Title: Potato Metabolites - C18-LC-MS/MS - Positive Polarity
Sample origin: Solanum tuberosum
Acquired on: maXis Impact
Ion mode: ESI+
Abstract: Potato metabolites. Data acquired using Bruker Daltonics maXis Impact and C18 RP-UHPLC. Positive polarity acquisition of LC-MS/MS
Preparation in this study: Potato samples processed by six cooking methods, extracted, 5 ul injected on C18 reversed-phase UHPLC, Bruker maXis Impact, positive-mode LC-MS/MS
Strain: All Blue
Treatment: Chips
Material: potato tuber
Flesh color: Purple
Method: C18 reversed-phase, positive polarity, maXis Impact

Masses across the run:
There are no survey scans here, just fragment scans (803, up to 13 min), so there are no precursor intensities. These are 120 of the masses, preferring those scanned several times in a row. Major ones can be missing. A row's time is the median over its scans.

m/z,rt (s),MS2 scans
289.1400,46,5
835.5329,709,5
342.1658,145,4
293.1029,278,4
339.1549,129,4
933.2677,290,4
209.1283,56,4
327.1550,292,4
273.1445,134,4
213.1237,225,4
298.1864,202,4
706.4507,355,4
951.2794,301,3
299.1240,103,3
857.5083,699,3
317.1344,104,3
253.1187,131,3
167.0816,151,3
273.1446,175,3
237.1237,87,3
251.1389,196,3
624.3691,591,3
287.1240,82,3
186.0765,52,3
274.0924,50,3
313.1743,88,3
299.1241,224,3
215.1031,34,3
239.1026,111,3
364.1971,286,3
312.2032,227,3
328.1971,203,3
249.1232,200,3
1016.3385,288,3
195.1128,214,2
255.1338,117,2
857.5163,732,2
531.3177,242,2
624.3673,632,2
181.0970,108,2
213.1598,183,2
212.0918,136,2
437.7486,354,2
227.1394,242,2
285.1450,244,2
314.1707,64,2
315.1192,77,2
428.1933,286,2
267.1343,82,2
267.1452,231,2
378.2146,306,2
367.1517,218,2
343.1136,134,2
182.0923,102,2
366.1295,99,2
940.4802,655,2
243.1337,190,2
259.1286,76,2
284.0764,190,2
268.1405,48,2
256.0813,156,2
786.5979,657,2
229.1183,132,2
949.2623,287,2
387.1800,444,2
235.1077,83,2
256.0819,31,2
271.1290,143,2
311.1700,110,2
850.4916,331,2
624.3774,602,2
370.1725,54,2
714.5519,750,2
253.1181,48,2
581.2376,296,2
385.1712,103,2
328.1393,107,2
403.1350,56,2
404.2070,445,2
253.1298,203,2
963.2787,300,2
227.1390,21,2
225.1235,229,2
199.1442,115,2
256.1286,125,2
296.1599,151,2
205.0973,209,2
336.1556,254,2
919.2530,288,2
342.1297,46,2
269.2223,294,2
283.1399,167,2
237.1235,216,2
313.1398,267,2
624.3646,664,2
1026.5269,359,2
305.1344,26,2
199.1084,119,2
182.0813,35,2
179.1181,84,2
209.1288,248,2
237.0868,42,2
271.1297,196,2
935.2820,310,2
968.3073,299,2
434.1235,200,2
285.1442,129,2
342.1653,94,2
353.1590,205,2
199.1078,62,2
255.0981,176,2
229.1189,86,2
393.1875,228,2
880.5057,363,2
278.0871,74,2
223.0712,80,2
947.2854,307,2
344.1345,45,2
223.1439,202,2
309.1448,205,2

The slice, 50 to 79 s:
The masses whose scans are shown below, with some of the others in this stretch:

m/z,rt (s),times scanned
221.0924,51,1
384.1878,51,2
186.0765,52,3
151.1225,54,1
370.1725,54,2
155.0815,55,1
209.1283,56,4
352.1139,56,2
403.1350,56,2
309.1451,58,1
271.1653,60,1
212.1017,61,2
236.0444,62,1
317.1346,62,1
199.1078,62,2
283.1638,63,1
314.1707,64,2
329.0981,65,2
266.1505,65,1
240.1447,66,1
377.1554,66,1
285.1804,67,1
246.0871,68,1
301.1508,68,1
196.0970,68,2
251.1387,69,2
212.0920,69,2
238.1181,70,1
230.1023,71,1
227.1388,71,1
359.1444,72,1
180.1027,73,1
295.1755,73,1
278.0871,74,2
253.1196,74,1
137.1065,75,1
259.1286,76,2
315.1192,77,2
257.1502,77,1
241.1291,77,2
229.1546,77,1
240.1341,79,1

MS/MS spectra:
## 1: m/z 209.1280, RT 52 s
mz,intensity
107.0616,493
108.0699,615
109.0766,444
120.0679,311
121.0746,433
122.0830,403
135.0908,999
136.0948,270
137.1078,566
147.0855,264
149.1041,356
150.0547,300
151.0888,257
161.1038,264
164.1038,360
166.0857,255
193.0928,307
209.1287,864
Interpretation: Tentative composition C11H17N2O2+.

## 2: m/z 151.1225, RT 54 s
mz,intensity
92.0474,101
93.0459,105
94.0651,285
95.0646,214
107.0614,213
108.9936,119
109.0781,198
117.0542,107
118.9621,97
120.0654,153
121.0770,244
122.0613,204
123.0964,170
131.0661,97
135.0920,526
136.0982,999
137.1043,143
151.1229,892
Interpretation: Likely formula C9H14N2 ([M+H]+, ion C9H15N2+).
Annotated peaks:
93.0459 = C5H5N2+ (C4H10 lost)
94.0651 = C6H8N+ (C3H7N lost)
107.0614 = C6H7N2+ (C3H8 lost)
121.0770 = C7H9N2+ (C2H6 lost)
135.0920 = C8H11N2+ (CH4 lost)
136.0982 = C8H12N2+•
151.1229 = precursor
Chance of each structure for C9H14N2 [M+H]+:
Diethylmethyl pyrazine, CCc1ncc(C)nc1CC 32%
2,5-diethyl-3-methylpyrazine, CCc1cnc(CC)c(C)n1 19%
3,5-diethyl-2-methylpyrazine, CCc1cnc(C)c(CC)n1 7%
not listed 42%

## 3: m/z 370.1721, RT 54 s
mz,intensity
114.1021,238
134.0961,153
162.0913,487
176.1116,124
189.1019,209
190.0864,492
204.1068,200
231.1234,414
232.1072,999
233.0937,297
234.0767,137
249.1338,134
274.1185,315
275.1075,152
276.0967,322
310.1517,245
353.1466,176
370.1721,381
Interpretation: Mass differences fit NH3 to 353.1466, C2H4O2 to 310.1517. Low-mass fragments fit 134.0961 C9H12N+. Formula: undetermined. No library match.

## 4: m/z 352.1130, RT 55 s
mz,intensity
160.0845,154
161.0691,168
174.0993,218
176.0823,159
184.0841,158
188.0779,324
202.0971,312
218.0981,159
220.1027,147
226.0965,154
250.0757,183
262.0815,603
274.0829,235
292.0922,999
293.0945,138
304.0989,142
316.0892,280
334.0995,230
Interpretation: Mass differences fit C2H4O2 to 292.0922. Ranked ion formulas (unconfirmed): C16H19FN3O3S+, score 0.84. The first would be C16H18FN3O3S as [M+H]+. If C16H19FN3O3S+: peaks explained: 334.0995 C16H17FN3O2S+, 316.0892 C16H15FN3OS+, 304.0989 C16H18NO3S+, 292.0922 C14H15FN3OS+, 262.0815 C13H13FN3S+, 250.0757 C15H9FN3+, 226.0965 C13H12N3O+. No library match.

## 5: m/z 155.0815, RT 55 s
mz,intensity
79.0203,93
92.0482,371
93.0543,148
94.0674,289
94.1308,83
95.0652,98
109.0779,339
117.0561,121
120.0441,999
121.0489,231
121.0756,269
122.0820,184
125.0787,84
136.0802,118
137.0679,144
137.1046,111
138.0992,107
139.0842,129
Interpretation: Composition C7H11N2O2+; not identified further.

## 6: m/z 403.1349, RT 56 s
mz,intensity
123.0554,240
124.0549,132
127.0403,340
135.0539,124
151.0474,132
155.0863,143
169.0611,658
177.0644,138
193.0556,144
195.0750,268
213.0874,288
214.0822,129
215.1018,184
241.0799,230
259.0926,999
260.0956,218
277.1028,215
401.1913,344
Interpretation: Mass differences fit C6H10O5 to 241.0799. Low-mass fragments fit 155.0863 C12H11+. Formula: undetermined. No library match.

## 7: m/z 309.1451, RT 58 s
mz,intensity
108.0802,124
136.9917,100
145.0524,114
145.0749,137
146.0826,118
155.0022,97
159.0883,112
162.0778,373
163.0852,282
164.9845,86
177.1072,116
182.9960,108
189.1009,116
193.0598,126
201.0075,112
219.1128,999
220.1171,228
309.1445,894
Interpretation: Tentative composition C15H21N2O5+.
Annotated peaks:
108.0802 = C7H10N+
145.0524 = C9H7NO+•
145.0749 = C9H9N2+
146.0826 = C9H10N2+•
162.0778 = C9H10N2O+•
163.0852 = C9H11N2O+
189.1009 = C11H13N2O+
193.0598 = C9H9N2O3+
219.1128 = C12H15N2O2+ (C3H6O3 lost)
309.1445 = precursor
Chance of each structure for C15H20N2O5 [M+H]+:
COc1nc2cc(C)c(C)cc2n1C1OC(CO)C(O)C1O 13%
not listed 87%

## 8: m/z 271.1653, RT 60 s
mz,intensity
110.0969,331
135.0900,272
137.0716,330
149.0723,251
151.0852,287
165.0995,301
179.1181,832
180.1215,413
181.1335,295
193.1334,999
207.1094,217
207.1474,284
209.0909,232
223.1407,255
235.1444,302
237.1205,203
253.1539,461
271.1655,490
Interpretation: Tentative composition C13H23N2O4+.
Annotated peaks:
110.0969 = C7H12N+
137.0716 = C7H9N2O+
179.1181 = C10H15N2O+ (C3H8O3 lost)
181.1335 = C10H17N2O+ (C3H6O3 lost)
193.1334 = C11H17N2O+ (C2H6O3 lost)
209.0909 = C10H13N2O3+
235.1444 = C13H19N2O2+ (2 H2O lost)
253.1539 = C13H21N2O3+ (H2O lost)
271.1655 = precursor

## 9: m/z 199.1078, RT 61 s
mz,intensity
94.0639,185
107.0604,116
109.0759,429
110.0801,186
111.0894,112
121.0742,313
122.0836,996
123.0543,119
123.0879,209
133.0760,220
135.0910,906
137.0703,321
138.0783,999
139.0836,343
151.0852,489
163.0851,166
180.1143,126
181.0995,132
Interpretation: Likely formula C9H14N2O3 ([M+H]+, ion C9H15N2O3+).
Annotated peaks:
94.0639 = C6H8N+
107.0604 = C6H7N2+ (C3H8O3 lost)
109.0759 = C6H9N2+ (C3H6O3 lost)
122.0836 = C7H10N2+•
123.0543 = C6H7N2O+ (C3H8O2 lost)
133.0760 = C8H9N2+
135.0910 = C8H11N2+ (CH2O2 + H2O lost)
137.0703 = C7H9N2O+ (C2H6O2 lost)
138.0783 = C7H10N2O+•

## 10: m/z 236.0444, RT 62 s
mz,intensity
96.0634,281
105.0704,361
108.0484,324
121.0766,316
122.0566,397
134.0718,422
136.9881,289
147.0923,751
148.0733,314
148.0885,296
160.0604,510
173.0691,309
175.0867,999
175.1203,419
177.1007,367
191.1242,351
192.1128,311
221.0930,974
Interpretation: Formula: undetermined. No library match.

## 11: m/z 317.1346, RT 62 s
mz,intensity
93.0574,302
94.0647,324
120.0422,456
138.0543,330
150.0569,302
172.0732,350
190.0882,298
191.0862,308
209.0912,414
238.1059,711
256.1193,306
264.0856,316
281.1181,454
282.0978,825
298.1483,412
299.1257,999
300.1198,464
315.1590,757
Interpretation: Mass differences fit H2O to 299.1257, H2O + NH3 to 282.0978. Low-mass fragments fit 94.0647 C6H8N+. Formula: undetermined. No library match.

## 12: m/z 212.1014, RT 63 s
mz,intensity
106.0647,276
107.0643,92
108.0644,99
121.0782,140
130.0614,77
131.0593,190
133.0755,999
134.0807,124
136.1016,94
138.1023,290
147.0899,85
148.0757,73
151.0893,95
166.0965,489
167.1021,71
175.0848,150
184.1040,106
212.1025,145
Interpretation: Tentative composition C9H14N3O3+. A better scan would help confirm this.
Annotated peaks:
106.0647 = C7H8N+
108.0644 = C3H10NO3+
130.0614 = C4H8N3O2+ (C5H6O lost)
131.0593 = C8H7N2+
133.0755 = C8H9N2+ (CH5NO3 lost)
138.1023 = C7H12N3+ (C2H2O3 lost)
166.0965 = C8H12N3O+ (CH2O2 lost)
212.1025 = precursor

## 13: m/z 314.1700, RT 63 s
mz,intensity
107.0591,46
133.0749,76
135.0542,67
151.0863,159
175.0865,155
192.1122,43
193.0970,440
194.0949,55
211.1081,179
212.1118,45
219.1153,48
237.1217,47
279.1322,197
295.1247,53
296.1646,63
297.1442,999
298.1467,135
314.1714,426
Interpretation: Likely formula C14H20N2O5 ([M+NH4]+, ion C14H24N3O5+).
Annotated peaks:
107.0591 = C6H7N2+
133.0749 = C8H9N2+
135.0542 = C7H7N2O+
151.0863 = C8H11N2O+
192.1122 = C10H14N3O+
193.0970 = C10H13N2O2+
211.1081 = C10H15N2O3+
237.1217 = C12H17N2O3+ (C2H7NO2 lost)
279.1322 = C14H19N2O4+ (H2O + NH3 lost)
297.1442 = C14H21N2O5+ (NH3 lost)
314.1714 = precursor

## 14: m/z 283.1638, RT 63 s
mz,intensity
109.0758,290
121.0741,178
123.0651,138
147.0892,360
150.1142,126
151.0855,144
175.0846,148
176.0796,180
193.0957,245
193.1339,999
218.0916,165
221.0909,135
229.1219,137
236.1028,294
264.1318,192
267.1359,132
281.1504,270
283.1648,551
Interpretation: Ranked ion formulas (unconfirmed): C14H23N2O4+, score 0.71. The first would be C14H22N2O4 as [M+H]+. If C14H23N2O4+: assigned ions: 221.0909 C11H13N2O3+, 193.1339 C11H17N2O+, 193.0957 C10H13N2O2+, 151.0855 C8H11N2O+, 123.0651 C4H11O4+, 109.0758 C6H9N2+. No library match.

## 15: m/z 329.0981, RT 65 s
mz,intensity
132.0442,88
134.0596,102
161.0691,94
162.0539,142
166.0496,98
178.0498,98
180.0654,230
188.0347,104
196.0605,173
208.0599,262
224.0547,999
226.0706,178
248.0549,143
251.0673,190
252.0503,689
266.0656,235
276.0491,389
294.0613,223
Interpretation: Likely formula C13H16N2O8 ([M+H]+, ion C13H17N2O8+).
Annotated peaks:
132.0442 = C8H6NO+
134.0596 = C8H8NO+
162.0539 = C9H8NO2+
166.0496 = C8H8NO3+
178.0498 = C9H8NO3+
180.0654 = C9H10NO3+
188.0347 = C10H6NO3+
196.0605 = C9H10NO4+
208.0599 = C10H10NO4+
224.0547 = C10H10NO5+
226.0706 = C10H12NO5+
248.0549 = C12H10NO5+
251.0673 = C11H11N2O5+ (C2H6O3 lost)
252.0503 = C11H10NO6+ (C2H7NO2 lost)
266.0656 = C12H12NO6+ (CH5NO2 lost)
276.0491 = C13H10NO6+ (2 H2O + NH3 lost)
294.0613 = C13H12NO7+ (H2O + NH3 lost)

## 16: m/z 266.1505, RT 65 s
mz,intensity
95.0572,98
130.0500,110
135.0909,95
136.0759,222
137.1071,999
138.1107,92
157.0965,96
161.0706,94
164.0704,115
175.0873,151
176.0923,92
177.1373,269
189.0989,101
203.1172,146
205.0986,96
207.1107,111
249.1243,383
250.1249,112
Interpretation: Tentative composition C13H20N3O3+.
Annotated peaks:
130.0500 = C5H8NO3+
135.0909 = C8H11N2+
136.0759 = C8H10NO+
137.1071 = C8H13N2+
157.0965 = C7H13N2O2+
161.0706 = C9H9N2O+
164.0704 = C9H10NO2+
175.0873 = C10H11N2O+ (C3H9NO2 lost)
177.1373 = C11H17N2+ (C2H3NO3 lost)
203.1172 = C12H15N2O+ (CH5NO2 lost)
205.0986 = C11H13N2O2+ (C2H7NO lost)
249.1243 = C13H17N2O3+ (NH3 lost)

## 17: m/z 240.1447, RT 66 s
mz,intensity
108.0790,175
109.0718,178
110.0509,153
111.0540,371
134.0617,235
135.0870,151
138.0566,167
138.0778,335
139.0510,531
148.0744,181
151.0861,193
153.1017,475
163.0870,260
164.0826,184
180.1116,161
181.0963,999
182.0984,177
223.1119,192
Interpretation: Formula: undetermined. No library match.

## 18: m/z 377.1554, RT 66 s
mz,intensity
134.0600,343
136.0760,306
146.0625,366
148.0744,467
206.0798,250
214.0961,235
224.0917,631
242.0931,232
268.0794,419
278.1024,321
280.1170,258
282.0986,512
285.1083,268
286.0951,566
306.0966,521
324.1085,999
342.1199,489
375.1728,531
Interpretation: Likely formula C15H24N2O9 ([M+H]+, ion C15H25N2O9+).
Annotated peaks:
134.0600 = C8H8NO+
136.0760 = C8H10NO+
148.0744 = C9H10NO+
206.0798 = C11H12NO3+
214.0961 = C9H14N2O4+•
224.0917 = C11H14NO4+
278.1024 = C14H16NO5+
280.1170 = C14H18NO5+
282.0986 = C13H16NO6+
285.1083 = C12H17N2O6+ (C3H8O3 lost)
286.0951 = C15H14N2O4+•
306.0966 = C15H16NO6+
324.1085 = C15H18NO7+ (2 H2O + NH3 lost)
342.1199 = C15H20NO8+ (H2O + NH3 lost)

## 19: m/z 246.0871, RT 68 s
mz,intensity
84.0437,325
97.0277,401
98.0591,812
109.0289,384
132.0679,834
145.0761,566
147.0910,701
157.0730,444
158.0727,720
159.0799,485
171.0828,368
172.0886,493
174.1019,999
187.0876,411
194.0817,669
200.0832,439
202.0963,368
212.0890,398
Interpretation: Likely formula C12H11N3O3 ([M+H]+, ion C12H12N3O3+).

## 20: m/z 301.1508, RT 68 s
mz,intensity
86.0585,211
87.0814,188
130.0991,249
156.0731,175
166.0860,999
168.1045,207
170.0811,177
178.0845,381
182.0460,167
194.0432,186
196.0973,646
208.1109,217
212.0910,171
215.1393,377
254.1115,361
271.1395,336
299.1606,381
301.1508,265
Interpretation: Mass differences fit CH2O to 271.1395. Low-mass fragments fit 87.0814 C5H11O+. Formula: undetermined. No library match.

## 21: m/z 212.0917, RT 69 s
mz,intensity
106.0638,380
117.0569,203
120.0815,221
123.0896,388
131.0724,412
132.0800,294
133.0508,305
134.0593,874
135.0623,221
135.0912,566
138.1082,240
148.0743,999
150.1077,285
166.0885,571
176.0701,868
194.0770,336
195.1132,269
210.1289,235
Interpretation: Likely formula C10H13NO4 ([M+H]+, ion C10H14NO4+).

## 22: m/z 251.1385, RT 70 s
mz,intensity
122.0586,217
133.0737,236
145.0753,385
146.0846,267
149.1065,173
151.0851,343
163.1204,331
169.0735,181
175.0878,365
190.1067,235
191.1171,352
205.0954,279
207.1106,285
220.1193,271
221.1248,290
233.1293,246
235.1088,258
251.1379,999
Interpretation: Likely formula C13H18N2O3 ([M+H]+, ion C13H19N2O3+).
Annotated peaks:
145.0753 = C9H9N2+
146.0846 = C9H10N2+•
149.1065 = C9H13N2+
169.0735 = C8H11NO3+•
175.0878 = C10H11N2O+ (C3H8O2 lost)
191.1171 = C11H15N2O+ (C2H4O2 lost)
220.1193 = C12H16N2O2+•
233.1293 = C13H17N2O2+ (H2O lost)
235.1088 = C12H15N2O3+ (CH4 lost)
251.1379 = precursor

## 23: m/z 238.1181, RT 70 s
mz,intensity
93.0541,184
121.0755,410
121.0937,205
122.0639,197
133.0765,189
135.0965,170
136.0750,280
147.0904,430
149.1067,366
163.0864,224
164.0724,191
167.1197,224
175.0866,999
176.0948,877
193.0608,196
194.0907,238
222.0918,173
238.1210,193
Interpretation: Tentative composition C11H16N3O3+.
Annotated peaks:
93.0541 = C3H9O3+
121.0755 = C7H9N2+
133.0765 = C8H9N2+
136.0750 = C8H10NO+
147.0904 = C9H11N2+ (C2H5NO3 lost)
149.1067 = C9H13N2+ (C2H3NO3 lost)
163.0864 = C9H11N2O+ (C2H5NO2 lost)
175.0866 = C10H11N2O+ (CH5NO2 lost)
176.0948 = C10H12N2O+•
193.0608 = C9H9N2O3+ (C2H7N lost)
238.1210 = precursor

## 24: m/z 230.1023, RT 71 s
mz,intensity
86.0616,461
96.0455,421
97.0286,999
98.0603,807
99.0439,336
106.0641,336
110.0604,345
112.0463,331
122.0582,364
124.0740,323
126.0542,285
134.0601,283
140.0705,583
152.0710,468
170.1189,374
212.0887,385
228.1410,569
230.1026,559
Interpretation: Composition C10H16NO5+; not identified further.
Annotated peaks:
96.0455 = C5H6NO+
97.0286 = C5H5O2+
98.0603 = C5H8NO+
99.0439 = C5H7O2+
106.0641 = C7H8N+
110.0604 = C6H8NO+
126.0542 = C6H8NO2+
134.0601 = C8H8NO+
140.0705 = C7H10NO2+ (C3H6O3 lost)
152.0710 = C8H10NO2+ (C2H6O3 lost)
230.1026 = precursor

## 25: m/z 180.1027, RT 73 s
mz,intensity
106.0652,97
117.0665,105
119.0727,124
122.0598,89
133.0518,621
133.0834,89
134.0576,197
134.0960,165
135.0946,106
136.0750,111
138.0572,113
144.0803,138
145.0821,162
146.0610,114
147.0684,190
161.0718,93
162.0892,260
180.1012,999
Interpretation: Likely formula C10H13NO2 ([M+H]+, ion C10H14NO2+).
Annotated peaks:
106.0652 = C7H8N+ (C3H6O2 lost)
119.0727 = C8H9N+•
122.0598 = C7H8NO+ (C3H6O lost)
133.0518 = C8H7NO+•
134.0960 = C9H12N+ (CH2O2 lost)
136.0750 = C8H10NO+ (C2H4O lost)
144.0803 = C10H10N+ (2 H2O lost)
146.0610 = C9H8NO+
147.0684 = C9H9NO+•
180.1012 = precursor

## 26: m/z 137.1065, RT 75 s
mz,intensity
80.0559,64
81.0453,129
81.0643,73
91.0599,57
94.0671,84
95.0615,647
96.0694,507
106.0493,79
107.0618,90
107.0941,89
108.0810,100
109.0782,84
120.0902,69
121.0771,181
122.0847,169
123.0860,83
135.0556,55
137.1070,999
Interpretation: Composition C8H13N2+; not identified further. May be an in-source fragment.
Annotated peaks:
81.0453 = C4H5N2+ (C4H8 lost)
95.0615 = C5H7N2+ (C3H6 lost)
108.0810 = C7H10N+ (CH3N lost)
121.0771 = C7H9N2+ (CH4 lost)
122.0847 = C7H10N2+•
137.1070 = precursor

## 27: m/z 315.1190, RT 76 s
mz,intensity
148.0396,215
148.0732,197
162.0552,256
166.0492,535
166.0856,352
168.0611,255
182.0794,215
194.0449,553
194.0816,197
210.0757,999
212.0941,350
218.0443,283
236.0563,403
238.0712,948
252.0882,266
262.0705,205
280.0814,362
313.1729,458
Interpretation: Composition C13H19N2O7+; not identified further.
Annotated peaks:
148.0396 = C8H6NO2+
162.0552 = C9H8NO2+
166.0492 = C8H8NO3+
166.0856 = C9H12NO2+
194.0449 = C9H8NO4+
194.0816 = C10H12NO3+
210.0757 = C10H12NO4+
218.0443 = C11H8NO4+
236.0563 = C11H10NO5+
238.0712 = C11H12NO5+ (C2H7NO2 lost)
252.0882 = C12H14NO5+ (CH5NO2 lost)
262.0705 = C13H12NO5+ (2 H2O + NH3 lost)
280.0814 = C13H14NO6+ (H2O + NH3 lost)

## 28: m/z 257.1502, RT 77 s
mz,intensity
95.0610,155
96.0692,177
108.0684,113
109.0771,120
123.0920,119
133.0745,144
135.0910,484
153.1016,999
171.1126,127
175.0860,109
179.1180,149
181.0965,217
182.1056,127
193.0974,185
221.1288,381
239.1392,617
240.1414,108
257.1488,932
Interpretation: Tentative composition C12H21N2O4+.
Annotated peaks:
95.0610 = C5H7N2+
108.0684 = C6H8N2+•
109.0771 = C6H9N2+
123.0920 = C7H11N2+
135.0910 = C8H11N2+
153.1016 = C8H13N2O+
171.1126 = C8H15N2O2+ (C4H6O2 lost)
175.0860 = C10H11N2O+
179.1180 = C10H15N2O+ (C2H6O3 lost)
181.0965 = C9H13N2O2+ (C3H8O2 lost)
182.1056 = C9H14N2O2+•
193.0974 = C10H13N2O2+
221.1288 = C12H17N2O2+ (2 H2O lost)
239.1392 = C12H19N2O3+ (H2O lost)
257.1488 = precursor
Chance of each structure for C12H20N2O4 [M+H]+:
4-[5-(3,4-dihydroxybutyl)pyrazin-2-yl]butane-1,2-diol, OCC(O)CCc1cnc(CCC(O)CO)cn1 12%
not listed 88%

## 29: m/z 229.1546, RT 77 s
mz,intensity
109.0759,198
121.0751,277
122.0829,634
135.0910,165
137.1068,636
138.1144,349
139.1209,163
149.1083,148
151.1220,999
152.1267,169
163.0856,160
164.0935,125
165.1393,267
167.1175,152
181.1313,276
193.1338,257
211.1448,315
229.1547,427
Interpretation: Likely formula C11H20N2O3 ([M+H]+, ion C11H21N2O3+).
Annotated peaks:
109.0759 = C6H9N2+
121.0751 = C7H9N2+
122.0829 = C7H10N2+•
135.0910 = C8H11N2+
137.1068 = C8H13N2+ (C3H8O3 lost)
149.1083 = C9H13N2+
151.1220 = C9H15N2+ (C2H6O3 lost)
163.0856 = C9H11N2O+
164.0935 = C9H12N2O+•
165.1393 = C10H17N2+ (CH2O2 + H2O lost)
167.1175 = C9H15N2O+ (C2H6O2 lost)
193.1338 = C11H17N2O+ (2 H2O lost)
211.1448 = C11H19N2O2+ (H2O lost)
229.1547 = precursor

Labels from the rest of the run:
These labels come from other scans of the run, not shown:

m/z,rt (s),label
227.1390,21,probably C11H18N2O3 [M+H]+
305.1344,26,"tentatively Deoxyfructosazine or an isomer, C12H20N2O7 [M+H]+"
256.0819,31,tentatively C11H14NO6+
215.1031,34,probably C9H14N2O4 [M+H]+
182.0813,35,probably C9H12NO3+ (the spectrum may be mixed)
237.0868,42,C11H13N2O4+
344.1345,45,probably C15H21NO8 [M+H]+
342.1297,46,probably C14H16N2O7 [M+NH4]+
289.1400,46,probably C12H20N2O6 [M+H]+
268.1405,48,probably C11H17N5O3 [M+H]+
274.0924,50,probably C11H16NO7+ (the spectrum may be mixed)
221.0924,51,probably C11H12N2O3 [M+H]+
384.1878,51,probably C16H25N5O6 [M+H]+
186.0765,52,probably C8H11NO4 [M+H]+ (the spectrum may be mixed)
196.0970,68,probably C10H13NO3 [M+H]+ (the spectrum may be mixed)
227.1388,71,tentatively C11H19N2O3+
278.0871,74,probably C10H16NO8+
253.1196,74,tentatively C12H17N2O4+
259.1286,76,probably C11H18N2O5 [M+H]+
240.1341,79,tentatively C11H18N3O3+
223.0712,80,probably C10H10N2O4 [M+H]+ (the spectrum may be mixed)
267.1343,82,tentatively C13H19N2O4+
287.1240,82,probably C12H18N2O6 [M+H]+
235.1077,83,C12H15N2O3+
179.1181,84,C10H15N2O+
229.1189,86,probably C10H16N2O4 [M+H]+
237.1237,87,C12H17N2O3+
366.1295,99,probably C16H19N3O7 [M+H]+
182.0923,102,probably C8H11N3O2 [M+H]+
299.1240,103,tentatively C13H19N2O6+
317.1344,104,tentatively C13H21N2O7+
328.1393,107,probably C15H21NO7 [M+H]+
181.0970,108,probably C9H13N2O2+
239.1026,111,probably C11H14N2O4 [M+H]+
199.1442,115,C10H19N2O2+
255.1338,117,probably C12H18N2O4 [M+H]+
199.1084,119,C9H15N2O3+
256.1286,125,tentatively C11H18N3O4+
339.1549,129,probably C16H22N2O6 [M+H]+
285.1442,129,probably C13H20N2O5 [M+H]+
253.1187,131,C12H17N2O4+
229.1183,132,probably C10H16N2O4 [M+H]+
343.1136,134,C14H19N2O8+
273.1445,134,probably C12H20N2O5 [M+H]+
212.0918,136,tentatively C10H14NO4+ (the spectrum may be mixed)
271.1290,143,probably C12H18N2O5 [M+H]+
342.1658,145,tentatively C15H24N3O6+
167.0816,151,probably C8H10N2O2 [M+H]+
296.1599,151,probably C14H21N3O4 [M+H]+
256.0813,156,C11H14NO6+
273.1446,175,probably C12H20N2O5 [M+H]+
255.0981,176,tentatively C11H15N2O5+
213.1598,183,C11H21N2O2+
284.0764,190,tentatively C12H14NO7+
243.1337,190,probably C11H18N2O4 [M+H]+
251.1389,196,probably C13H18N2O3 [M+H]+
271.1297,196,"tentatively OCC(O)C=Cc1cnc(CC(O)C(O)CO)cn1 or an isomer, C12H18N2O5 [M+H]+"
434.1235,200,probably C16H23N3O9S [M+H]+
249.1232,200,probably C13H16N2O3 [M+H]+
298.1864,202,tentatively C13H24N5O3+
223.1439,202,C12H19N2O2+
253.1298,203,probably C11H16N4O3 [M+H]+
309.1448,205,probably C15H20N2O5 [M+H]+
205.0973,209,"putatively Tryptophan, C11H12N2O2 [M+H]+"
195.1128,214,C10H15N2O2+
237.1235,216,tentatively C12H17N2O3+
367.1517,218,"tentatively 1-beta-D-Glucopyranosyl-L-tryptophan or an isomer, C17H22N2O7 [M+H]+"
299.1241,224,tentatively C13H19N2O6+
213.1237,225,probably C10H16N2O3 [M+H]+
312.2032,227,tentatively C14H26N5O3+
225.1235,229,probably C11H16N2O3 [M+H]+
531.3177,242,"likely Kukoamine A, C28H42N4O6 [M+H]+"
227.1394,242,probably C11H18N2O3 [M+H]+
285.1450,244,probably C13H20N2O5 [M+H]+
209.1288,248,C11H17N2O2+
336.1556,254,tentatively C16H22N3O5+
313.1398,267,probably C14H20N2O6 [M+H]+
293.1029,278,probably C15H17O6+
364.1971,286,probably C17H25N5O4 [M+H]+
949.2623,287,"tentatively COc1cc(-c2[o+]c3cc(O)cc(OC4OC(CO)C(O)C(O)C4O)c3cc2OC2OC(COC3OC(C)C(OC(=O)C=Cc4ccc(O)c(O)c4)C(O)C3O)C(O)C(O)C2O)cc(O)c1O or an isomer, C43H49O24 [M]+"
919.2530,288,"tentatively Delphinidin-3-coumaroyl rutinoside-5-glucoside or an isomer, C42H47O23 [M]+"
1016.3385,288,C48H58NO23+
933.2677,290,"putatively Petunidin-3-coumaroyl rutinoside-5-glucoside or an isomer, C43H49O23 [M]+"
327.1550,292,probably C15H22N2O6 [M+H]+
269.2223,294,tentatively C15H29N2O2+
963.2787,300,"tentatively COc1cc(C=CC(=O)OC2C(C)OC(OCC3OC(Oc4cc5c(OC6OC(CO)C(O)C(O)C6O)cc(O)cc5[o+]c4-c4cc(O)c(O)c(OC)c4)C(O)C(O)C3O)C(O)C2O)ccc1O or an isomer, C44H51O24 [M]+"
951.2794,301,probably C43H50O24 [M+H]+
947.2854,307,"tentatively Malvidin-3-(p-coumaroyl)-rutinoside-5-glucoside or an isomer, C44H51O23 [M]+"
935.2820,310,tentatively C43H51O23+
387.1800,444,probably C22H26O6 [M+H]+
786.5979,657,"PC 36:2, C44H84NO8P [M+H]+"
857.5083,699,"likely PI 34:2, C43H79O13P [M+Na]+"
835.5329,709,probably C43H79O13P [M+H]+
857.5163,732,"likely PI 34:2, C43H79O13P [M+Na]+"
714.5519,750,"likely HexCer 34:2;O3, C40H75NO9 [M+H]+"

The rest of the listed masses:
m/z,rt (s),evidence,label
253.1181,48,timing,probably [M+H-2H2O]+ of the molecule that gives 289.1400 (C12H20N2O6)
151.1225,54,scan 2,probably C9H14N2 [M+H]+
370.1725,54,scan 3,unlabelled
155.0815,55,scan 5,probably C7H11N2O2+
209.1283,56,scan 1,tentatively C11H17N2O2+
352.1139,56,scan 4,unlabelled
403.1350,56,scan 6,unlabelled
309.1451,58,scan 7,tentatively C15H21N2O5+
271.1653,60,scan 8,tentatively C13H23N2O4+
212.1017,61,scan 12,tentatively C9H14N3O3+
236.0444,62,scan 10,unlabelled
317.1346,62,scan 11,unlabelled
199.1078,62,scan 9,probably C9H14N2O3 [M+H]+
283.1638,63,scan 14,unlabelled
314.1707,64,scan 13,probably C14H20N2O5 [M+NH4]+
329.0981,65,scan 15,probably C13H16N2O8 [M+H]+
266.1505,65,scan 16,tentatively C13H20N3O3+
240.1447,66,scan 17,unlabelled
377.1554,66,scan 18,probably C15H24N2O9 [M+H]+
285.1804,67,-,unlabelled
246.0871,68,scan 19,probably C12H11N3O3 [M+H]+
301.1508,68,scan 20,unlabelled
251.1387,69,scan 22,probably C13H18N2O3 [M+H]+
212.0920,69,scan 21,probably C10H13NO4 [M+H]+
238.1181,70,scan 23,tentatively C11H16N3O3+
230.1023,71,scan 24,C10H16NO5+
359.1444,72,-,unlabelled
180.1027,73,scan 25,probably C10H13NO2 [M+H]+
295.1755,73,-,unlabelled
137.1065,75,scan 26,probably C8H13N2+
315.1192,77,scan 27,C13H19N2O7+
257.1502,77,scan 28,tentatively C12H21N2O4+
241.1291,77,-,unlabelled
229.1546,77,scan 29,probably C11H20N2O3 [M+H]+
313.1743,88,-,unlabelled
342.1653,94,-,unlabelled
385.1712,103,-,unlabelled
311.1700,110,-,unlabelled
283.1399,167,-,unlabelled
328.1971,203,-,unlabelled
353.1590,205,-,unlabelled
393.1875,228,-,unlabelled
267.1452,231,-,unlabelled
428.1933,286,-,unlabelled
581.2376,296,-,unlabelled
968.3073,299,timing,probably [M+NH4]+ of the molecule that gives 951.2794 (C43H50O24)
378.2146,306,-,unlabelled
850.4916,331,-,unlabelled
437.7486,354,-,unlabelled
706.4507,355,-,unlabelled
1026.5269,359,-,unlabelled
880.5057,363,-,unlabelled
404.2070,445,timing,probably [M+NH4]+ of the molecule that gives 387.1800 (C22H26O6)
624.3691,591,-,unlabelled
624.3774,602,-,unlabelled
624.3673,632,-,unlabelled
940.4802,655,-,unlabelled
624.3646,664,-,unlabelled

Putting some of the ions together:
- At 46 s, 2 masses probably come from one molecule, C12H20N2O6: 289.1400 [M+H]+ and 253.1181 [M+H-2H2O]+.
- At 301 s, 2 masses probably come from one molecule, C43H50O24: 951.2794 [M+H]+ and 968.3073 [M+NH4]+.
- At 444 s, 2 masses probably come from one molecule, C22H26O6: 387.1800 [M+H]+ and 404.2070 [M+NH4]+.